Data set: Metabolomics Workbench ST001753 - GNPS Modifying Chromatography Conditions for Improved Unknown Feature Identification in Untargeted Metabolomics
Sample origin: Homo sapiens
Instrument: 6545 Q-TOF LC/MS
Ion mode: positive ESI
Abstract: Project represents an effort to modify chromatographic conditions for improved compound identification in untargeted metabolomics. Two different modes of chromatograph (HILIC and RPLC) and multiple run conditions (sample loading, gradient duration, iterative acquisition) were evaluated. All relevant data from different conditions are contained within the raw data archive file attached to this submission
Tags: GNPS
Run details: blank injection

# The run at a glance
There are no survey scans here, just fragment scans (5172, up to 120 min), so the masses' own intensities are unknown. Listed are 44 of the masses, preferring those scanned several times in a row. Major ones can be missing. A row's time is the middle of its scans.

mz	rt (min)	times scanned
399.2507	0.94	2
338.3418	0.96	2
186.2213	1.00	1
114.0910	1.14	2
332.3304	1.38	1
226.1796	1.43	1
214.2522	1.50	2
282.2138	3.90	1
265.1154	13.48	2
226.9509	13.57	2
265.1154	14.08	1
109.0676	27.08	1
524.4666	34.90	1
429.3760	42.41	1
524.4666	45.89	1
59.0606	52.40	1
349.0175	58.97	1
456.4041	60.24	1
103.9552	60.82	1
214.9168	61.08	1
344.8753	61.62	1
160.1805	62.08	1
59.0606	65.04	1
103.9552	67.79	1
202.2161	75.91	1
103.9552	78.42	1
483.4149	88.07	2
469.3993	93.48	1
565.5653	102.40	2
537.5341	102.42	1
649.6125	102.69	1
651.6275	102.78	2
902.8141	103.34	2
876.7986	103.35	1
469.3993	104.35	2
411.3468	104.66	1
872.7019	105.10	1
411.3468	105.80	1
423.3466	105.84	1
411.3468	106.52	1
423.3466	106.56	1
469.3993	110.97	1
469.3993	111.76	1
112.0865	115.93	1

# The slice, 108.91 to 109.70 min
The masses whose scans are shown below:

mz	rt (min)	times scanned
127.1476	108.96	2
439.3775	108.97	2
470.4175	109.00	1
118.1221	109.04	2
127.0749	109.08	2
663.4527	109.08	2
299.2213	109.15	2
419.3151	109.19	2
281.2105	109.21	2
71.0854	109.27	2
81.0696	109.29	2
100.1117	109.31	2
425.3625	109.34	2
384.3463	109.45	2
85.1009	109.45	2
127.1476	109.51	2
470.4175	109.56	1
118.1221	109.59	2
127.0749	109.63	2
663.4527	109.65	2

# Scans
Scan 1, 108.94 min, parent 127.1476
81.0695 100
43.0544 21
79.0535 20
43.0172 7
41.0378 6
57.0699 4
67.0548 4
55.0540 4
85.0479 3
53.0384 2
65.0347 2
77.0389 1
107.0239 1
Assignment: Ion formula C9H19+; adduct and structure open. Some main peaks are unassigned, so the spectrum may be mixed.

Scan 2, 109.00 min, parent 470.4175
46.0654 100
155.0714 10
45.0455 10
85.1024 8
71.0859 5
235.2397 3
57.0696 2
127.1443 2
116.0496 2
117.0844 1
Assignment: Candidate ion formulas, none certain: C28H56NO4+ 0.56. Under C28H56NO4+: assigned product ions: 155.0714 C8H11O3+, 85.1024 C6H13+, 71.0859 C5H11+, 46.0654 C2H8N+.

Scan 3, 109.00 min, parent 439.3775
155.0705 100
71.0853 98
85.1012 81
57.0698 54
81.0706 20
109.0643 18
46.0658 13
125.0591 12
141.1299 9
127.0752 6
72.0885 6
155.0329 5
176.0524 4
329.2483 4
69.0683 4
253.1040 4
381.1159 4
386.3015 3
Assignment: C27H51O4+; most likely C27H50O4 as [M+H]+. No structure assigned. Confidence 0.97.
Annotated peaks:
57.0698 C4H9+
71.0853 C5H11+
81.0706 C6H9+
85.1012 C6H13+
109.0643 C7H9O+
125.0591 C7H9O2+
127.0752 C7H11O2+
155.0705 C8H11O3+
Chance of each structure for C27H50O4 [M+H]+:
0.10 CC(C)CCCCCCCOC(=O)C1CCCCC1C(=O)OCCCCCCC(C)C (in silico)
0.08 CC(C)CCCCCCCCOC(=O)C1CCCCC1C(=O)OCCCCCC(C)C
0.07 CC(C)CCCCCCCCCOC(=O)C1CCCCC1C(=O)OCCCCC(C)C
0.05 CC(C)CCCCCCCCCCOC(=O)C1CCCCC1C(=O)OCCCC(C)C
0.03 CCCCCCCOC(=O)C1CCCCC1C(=O)OCCCCCCCCCC(C)C
0.67 not listed

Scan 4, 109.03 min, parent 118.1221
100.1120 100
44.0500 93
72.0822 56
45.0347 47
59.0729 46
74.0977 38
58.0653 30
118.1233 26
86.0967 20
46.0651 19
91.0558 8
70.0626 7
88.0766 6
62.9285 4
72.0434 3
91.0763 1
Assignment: [M+H]+, C6H15NO, CCN(CC)CCO, N,N-Diethylethanolamine [level 2].
Annotated peaks:
44.0500 C2H6N+ loss of C4H10O
46.0651 C2H8N+ loss of C4H8O
58.0653 C3H8N+ loss of C3H8O
100.1120 C6H14N+ loss of H2O
118.1233 precursor

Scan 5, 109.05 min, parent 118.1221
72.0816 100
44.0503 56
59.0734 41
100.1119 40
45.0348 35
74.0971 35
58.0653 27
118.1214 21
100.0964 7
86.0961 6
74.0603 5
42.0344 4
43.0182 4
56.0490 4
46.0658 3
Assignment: Putatively N,N-Diethylethanolamine (C6H15NO, [M+H]+): CCN(CC)CCO.
Annotated peaks:
44.0503 C2H6N+ loss of C4H10O
46.0658 C2H8N+ loss of C4H8O
56.0490 C3H6N+
58.0653 C3H8N+ loss of C3H8O
72.0816 C4H10N+ loss of C2H6O
74.0971 C4H12N+ loss of C2H4O
100.1119 C6H14N+ loss of H2O
118.1214 precursor

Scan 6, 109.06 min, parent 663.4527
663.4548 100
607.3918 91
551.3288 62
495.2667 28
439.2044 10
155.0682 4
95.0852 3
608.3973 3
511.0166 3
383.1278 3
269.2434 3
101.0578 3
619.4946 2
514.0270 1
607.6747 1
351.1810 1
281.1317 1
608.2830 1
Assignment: Likely Tris(2,4-di-tert-butylphenyl)phosphate, CC(C)(C)c1ccc(OP(=O)(Oc2ccc(C(C)(C)C)cc2C(C)(C)C)Oc2ccc(C(C)(C)C)cc2C(C)(C)C)c(C(C)(C)C)c1 (C42H63O4P, [M+H]+). Confidence 0.76.
Annotated peaks:
439.2044 C26H32O4P+
495.2667 C30H40O4P+
551.3288 C34H48O4P+
607.3918 C38H56O4P+ loss of C4H8
663.4548 precursor
Chance of each structure for C42H63O4P [M+H]+:
0.76 Tris(2,4-di-tert-butylphenyl)phosphate, CC(C)(C)c1ccc(OP(=O)(Oc2ccc(C(C)(C)C)cc2C(C)(C)C)Oc2ccc(C(C)(C)C)cc2C(C)(C)C)c(C(C)(C)C)c1
0.24 not listed

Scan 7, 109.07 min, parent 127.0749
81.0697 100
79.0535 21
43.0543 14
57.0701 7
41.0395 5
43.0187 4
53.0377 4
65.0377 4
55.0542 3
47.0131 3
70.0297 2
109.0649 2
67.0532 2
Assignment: Ion formula C7H11O2+; adduct and structure open. Confidence 1.00.
Annotated peaks:
41.0395 C3H5+ loss of C4H6O2
43.0187 C2H3O+ loss of C5H8O
43.0543 C3H7+ loss of C4H4O2
57.0701 C4H9+ loss of C3H2O2
79.0535 C6H7+ loss of CH4O2
81.0697 C6H9+ loss of CH2O2

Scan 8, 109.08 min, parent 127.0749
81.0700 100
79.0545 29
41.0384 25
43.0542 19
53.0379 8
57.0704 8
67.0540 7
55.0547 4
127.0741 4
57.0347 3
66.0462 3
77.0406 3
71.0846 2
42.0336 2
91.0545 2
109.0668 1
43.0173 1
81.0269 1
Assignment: Ion formula C7H11O2+; adduct and structure open. Confidence 1.00.
Annotated peaks:
41.0384 C3H5+ loss of C4H6O2
43.0542 C3H7+ loss of C4H4O2
53.0379 C4H5+ loss of C3H6O2
55.0547 C4H7+ loss of C3H4O2
57.0704 C4H9+ loss of C3H2O2
67.0540 C5H7+ loss of C2H4O2
79.0545 C6H7+ loss of CH4O2
81.0700 C6H9+ loss of CH2O2
127.0741 precursor

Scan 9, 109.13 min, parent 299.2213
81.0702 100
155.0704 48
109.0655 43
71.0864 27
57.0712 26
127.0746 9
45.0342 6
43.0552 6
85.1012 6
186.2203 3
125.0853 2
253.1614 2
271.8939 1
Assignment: C17H31O4+; most likely C17H30O4 as [M+H]+. No structure assigned. Confidence 0.99.
Annotated peaks:
43.0552 C3H7+
45.0342 C2H5O+
71.0864 C5H11+
81.0702 C6H9+
85.1012 C6H13+
109.0655 C7H9O+
127.0746 C7H11O2+
155.0704 C8H11O3+
Chance of each structure for C17H30O4 [M+H]+:
0.07 2-(7-methyloctoxycarbonyl)cyclohexane-1-carboxylic acid, CC(C)CCCCCCOC(=O)C1CCCCC1C(=O)O (in silico)
0.05 Mono-isononyl-cyclohexane-1,2-dicarboxylate, CCCCC(C)CCCOC(=O)C1CCCCC1C(=O)O
0.88 not listed

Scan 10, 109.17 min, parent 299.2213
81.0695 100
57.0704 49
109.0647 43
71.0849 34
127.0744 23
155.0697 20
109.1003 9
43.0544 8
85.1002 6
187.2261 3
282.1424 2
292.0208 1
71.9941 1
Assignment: C17H31O4+; most likely C17H30O4 as [M+H]+. No structure assigned. Confidence 0.99.
Annotated peaks:
43.0544 C3H7+
57.0704 C4H9+
71.0849 C5H11+
81.0695 C6H9+
85.1002 C6H13+
109.0647 C7H9O+
109.1003 C8H13+
127.0744 C7H11O2+
155.0697 C8H11O3+
Chance of each structure for C17H30O4 [M+H]+:
0.07 2-(7-methyloctoxycarbonyl)cyclohexane-1-carboxylic acid, CC(C)CCCCCCOC(=O)C1CCCCC1C(=O)O (in silico)
0.05 Mono-isononyl-cyclohexane-1,2-dicarboxylate, CCCCC(C)CCCOC(=O)C1CCCCC1C(=O)O
0.88 not listed

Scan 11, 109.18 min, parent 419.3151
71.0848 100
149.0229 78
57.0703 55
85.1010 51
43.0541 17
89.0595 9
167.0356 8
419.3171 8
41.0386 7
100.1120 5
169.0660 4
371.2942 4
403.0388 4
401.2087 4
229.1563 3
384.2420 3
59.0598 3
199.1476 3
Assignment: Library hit: Bis(3,5,5-trimethylhexyl) phthalate; C26H42O4; [M+H]+; O(CCC(C)CC(C)(C)C)C(=O)c1ccccc1C(=O)OCCC(C)CC(C)(C)C. Stereochemistry is not determined.
Annotated peaks:
43.0541 C3H7+
57.0703 C4H9+
71.0848 C5H11+
85.1010 C6H13+
149.0229 C8H5O3+
419.3171 precursor

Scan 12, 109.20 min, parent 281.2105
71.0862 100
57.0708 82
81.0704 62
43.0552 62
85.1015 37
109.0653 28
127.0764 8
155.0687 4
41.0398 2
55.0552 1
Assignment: Ion formula C17H29O3+; adduct and structure open. Confidence 0.99.
Annotated peaks:
43.0552 C3H7+
57.0708 C4H9+
71.0862 C5H11+
81.0704 C6H9+
85.1015 C6H13+
109.0653 C7H9O+
127.0764 C7H11O2+

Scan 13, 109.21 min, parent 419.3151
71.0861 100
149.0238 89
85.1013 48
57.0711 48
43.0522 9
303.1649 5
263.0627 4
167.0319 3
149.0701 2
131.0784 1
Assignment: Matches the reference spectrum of Bis(3,5,5-trimethylhexyl) phthalate. Formula C26H42O4, ion [M+H]+, structure O=C(OCCC(C)CC(C)(C)C)c1ccccc1C(=O)OCCC(C)CC(C)(C)C. Regioisomers cannot be ruled out by MS2.
Annotated peaks:
71.0861 C5H11+
85.1013 C6H13+
149.0238 C8H5O3+

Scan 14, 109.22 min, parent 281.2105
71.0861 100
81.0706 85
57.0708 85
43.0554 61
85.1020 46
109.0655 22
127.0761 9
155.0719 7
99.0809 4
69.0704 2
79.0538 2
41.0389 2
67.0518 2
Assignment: Ion formula C17H29O3+; adduct and structure open. Confidence 0.99.
Annotated peaks:
57.0708 C4H9+
71.0861 C5H11+
81.0706 C6H9+
85.1020 C6H13+
109.0655 C7H9O+
127.0761 C7H11O2+

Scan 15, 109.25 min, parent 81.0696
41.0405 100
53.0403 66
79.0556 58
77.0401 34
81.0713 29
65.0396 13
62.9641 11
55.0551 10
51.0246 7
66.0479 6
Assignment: Ion formula C6H9+; adduct and structure open. Possibly formed in the source. Some main peaks are unassigned, so the spectrum may be mixed.

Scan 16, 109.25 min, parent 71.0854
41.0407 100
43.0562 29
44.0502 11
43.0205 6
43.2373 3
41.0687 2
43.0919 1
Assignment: Best ion formula, uncertain: C5H11+. Possibly formed in the source. Some main peaks are unassigned, so the spectrum may be mixed.

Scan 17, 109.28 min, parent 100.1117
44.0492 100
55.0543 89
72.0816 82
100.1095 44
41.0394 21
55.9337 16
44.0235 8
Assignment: C6H14N+; most likely C6H13N as [M+H]+. No structure assigned. Confidence 0.89.
Annotated peaks:
41.0394 C3H5+ loss of C3H9N
44.0492 C2H6N+ loss of C4H8
55.0543 C4H7+ loss of C2H7N
72.0816 C4H10N+ loss of C2H4

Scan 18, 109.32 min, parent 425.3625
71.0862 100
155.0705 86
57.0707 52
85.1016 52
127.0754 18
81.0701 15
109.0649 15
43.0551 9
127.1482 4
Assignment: C26H48O4, seen as [M+H]+. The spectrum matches DINCH, CC(C)CCCCCCOC(=O)C1CCCCC1C(=O)OCCCCCCC(C)C (MSI level 2).
Annotated peaks:
57.0707 C4H9+ (piece *CC(C)C)
71.0862 C5H11+ (piece *CCC(C)C)
81.0701 C6H9+
85.1016 C6H13+ (piece *CCCC(C)C)
109.0649 C7H9O+
127.0754 C7H11O2+
127.1482 C9H19+ (piece *CCCCCCC(C)C)
155.0705 C8H11O3+

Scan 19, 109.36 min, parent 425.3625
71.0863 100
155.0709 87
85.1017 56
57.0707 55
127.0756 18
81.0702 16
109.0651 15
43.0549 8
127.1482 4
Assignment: Neutral formula C26H48O4 ([M+H]+); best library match DINCH, SMILES CC(C)CCCCCCOC(=O)C1CCCCC1C(=O)OCCCCCCC(C)C.
Annotated peaks:
57.0707 C4H9+ (piece *CC(C)C)
71.0863 C5H11+ (piece *CCC(C)C)
81.0702 C6H9+
85.1017 C6H13+ (piece *CCCC(C)C)
109.0651 C7H9O+
127.0756 C7H11O2+
127.1482 C9H19+ (piece *CCCCCCC(C)C)
155.0709 C8H11O3+

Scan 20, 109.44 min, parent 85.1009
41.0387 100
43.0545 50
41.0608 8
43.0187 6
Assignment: Ion formula C6H13+; adduct and structure open. Confidence 0.92.
Annotated peaks:
41.0387 C3H5+ loss of C3H8
43.0545 C3H7+ loss of C3H6
Chance of each structure for C6H12 [M+H]+:
0.15 4-Methyl-1-pentene, C=CCC(C)C
0.85 not listed

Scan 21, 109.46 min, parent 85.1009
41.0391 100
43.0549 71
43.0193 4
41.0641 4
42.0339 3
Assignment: Ion formula C6H13+; adduct and structure open. Confidence 0.92.
Annotated peaks:
41.0391 C3H5+ loss of C3H8
43.0549 C3H7+ loss of C3H6

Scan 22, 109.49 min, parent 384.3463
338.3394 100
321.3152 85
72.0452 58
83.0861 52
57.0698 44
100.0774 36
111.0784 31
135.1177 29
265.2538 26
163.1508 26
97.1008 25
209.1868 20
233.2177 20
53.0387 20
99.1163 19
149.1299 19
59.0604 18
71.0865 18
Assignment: C23H46NO3+; most likely C23H45NO3 as [M+H]+. No structure assigned.

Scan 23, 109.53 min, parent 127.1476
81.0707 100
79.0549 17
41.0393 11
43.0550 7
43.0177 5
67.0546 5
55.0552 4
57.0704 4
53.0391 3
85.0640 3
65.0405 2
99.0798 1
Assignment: Ion formula C9H19+; adduct and structure open. Some main peaks are unassigned, so the spectrum may be mixed.

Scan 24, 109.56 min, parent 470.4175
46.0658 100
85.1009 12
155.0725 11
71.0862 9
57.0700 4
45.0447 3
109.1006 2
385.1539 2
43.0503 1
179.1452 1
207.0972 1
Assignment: Candidate ion formulas, none certain: C28H56NO4+ 0.56. Under C28H56NO4+: fragment formulas: 85.1009 C6H13+, 71.0862 C5H11+, 46.0658 C2H8N+.

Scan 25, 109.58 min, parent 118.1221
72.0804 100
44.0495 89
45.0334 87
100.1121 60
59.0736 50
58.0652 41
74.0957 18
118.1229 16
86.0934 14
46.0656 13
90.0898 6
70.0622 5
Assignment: Putatively N,N-Diethylethanolamine (C6H15NO, [M+H]+): CCN(CC)CCO No standard was run, so an isomer is possible.
Annotated peaks:
44.0495 C2H6N+ loss of C4H10O
45.0334 C2H5O+ loss of C4H11N
46.0656 C2H8N+ loss of C4H8O
58.0652 C3H8N+ loss of C3H8O
72.0804 C4H10N+ loss of C2H6O
74.0957 C4H12N+ loss of C2H4O
100.1121 C6H14N+ loss of H2O
118.1229 precursor

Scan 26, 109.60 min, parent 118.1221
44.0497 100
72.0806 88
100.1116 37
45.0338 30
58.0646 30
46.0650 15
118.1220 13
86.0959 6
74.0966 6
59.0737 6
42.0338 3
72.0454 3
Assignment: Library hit: N,N-Diethylethanolamine; C6H15NO; [M+H]+; CCN(CC)CCO. No standard was run, so an isomer is possible.
Annotated peaks:
44.0497 C2H6N+ loss of C4H10O
45.0338 C2H5O+ loss of C4H11N
46.0650 C2H8N+ loss of C4H8O
58.0646 C3H8N+ loss of C3H8O
72.0806 C4H10N+ loss of C2H6O
74.0966 C4H12N+ loss of C2H4O
100.1116 C6H14N+ loss of H2O
118.1220 precursor

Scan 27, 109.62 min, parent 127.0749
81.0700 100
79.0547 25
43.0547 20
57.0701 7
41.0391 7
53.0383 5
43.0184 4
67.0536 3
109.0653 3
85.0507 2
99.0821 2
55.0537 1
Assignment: Ion formula C7H11O2+; adduct and structure open. Confidence 1.00.
Annotated peaks:
41.0391 C3H5+ loss of C4H6O2
43.0184 C2H3O+ loss of C5H8O
43.0547 C3H7+ loss of C4H4O2
53.0383 C4H5+ loss of C3H6O2
57.0701 C4H9+ loss of C3H2O2
79.0547 C6H7+ loss of CH4O2
81.0700 C6H9+ loss of CH2O2

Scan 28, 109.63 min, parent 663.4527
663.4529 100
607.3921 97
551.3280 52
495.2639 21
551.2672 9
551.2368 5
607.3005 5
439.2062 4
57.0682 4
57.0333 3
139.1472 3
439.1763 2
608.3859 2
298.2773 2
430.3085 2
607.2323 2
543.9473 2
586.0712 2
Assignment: Likely Tris(2,4-di-tert-butylphenyl)phosphate, CC(C)(C)c1ccc(OP(=O)(Oc2ccc(C(C)(C)C)cc2C(C)(C)C)Oc2ccc(C(C)(C)C)cc2C(C)(C)C)c(C(C)(C)C)c1 (C42H63O4P, [M+H]+). Confidence 0.75. Likely class: Organic phosphoric acids and derivatives.
Annotated peaks:
439.2062 C26H32O4P+
495.2639 C30H40O4P+
551.3280 C34H48O4P+
607.3921 C38H56O4P+ loss of C4H8
663.4529 precursor
Chance of each structure for C42H63O4P [M+H]+:
0.75 Tris(2,4-di-tert-butylphenyl)phosphate, CC(C)(C)c1ccc(OP(=O)(Oc2ccc(C(C)(C)C)cc2C(C)(C)C)Oc2ccc(C(C)(C)C)cc2C(C)(C)C)c(C(C)(C)C)c1
0.25 not listed

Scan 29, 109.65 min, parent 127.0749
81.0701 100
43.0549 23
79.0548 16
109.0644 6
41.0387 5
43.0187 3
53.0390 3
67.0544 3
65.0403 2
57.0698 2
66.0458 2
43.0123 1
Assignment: Ion formula C7H11O2+; adduct and structure open. Confidence 1.00.
Annotated peaks:
41.0387 C3H5+ loss of C4H6O2
43.0549 C3H7+ loss of C4H4O2
79.0548 C6H7+ loss of CH4O2
81.0701 C6H9+ loss of CH2O2
109.0644 C7H9O+ loss of H2O

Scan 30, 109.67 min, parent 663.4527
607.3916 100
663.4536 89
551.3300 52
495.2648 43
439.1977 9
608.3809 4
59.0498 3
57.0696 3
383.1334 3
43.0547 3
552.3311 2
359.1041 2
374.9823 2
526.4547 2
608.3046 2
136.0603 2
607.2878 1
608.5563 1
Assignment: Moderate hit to Tris(2,4-di-tert-butylphenyl)phosphate, C(C)(C)(C)c1cc(C(C)(C)C)ccc1OP(=O)(Oc1ccc(C(C)(C)C)cc1C(C)(C)C)Oc1ccc(C(C)(C)C)cc1C(C)(C)C; C42H63O4P as [M+H]+. The formula is firmer than the structure.
Annotated peaks:
495.2648 C30H40O4P+
551.3300 C34H48O4P+
607.3916 C38H56O4P+ loss of C4H8
663.4536 precursor

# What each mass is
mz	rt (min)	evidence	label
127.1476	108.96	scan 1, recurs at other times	probably C9H19+ (the spectrum may be mixed) (perhaps background, or a peak's tail)
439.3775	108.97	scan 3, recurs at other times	probably C27H50O4 [M+H]+ (perhaps background, or a peak's tail)
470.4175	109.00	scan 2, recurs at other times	unlabelled (perhaps background, or a peak's tail)
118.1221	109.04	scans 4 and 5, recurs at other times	putatively N,N-Diethylethanolamine, C6H15NO [M+H]+, usually a lab contaminant (perhaps background, or a peak's tail)
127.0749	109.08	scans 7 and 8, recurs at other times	C7H11O2+ (perhaps background, or a peak's tail)
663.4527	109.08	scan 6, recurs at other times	likely Tris(2,4-di-tert-butylphenyl)phosphate, C42H63O4P [M+H]+, usually a lab contaminant (perhaps background, or a peak's tail)
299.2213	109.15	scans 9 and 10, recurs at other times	probably C17H30O4 [M+H]+ (perhaps background, or a peak's tail)
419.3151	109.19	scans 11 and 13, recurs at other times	putatively Bis(3,5,5-trimethylhexyl) phthalate or an isomer, C26H42O4 [M+H]+, usually a lab contaminant (perhaps background, or a peak's tail)
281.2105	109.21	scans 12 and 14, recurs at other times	C17H29O3+ (perhaps background, or a peak's tail)
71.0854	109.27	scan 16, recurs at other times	tentatively C5H11+ (the spectrum may be mixed) (perhaps background, or a peak's tail)
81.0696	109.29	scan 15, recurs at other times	probably C6H9+ (the spectrum may be mixed) (perhaps background, or a peak's tail)
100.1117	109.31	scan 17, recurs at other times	probably C6H13N [M+H]+ (perhaps background, or a peak's tail)
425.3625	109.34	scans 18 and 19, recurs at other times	putatively DINCH, C26H48O4 [M+H]+, usually a lab contaminant (perhaps background, or a peak's tail)
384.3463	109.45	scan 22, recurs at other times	probably C23H45NO3 [M+H]+ (perhaps background, or a peak's tail)
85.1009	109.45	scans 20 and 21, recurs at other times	C6H13+ (perhaps background, or a peak's tail)
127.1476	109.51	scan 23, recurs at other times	probably C9H19+ (the spectrum may be mixed) (perhaps background, or a peak's tail)
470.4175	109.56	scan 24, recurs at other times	unlabelled (perhaps background, or a peak's tail)
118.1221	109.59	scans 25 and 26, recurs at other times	putatively N,N-Diethylethanolamine, C6H15NO [M+H]+, usually a lab contaminant (perhaps background, or a peak's tail)
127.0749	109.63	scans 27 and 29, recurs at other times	C7H11O2+ (perhaps background, or a peak's tail)
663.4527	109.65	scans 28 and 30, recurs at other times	likely Tris(2,4-di-tert-butylphenyl)phosphate, C42H63O4P [M+H]+, usually a lab contaminant (perhaps background, or a peak's tail)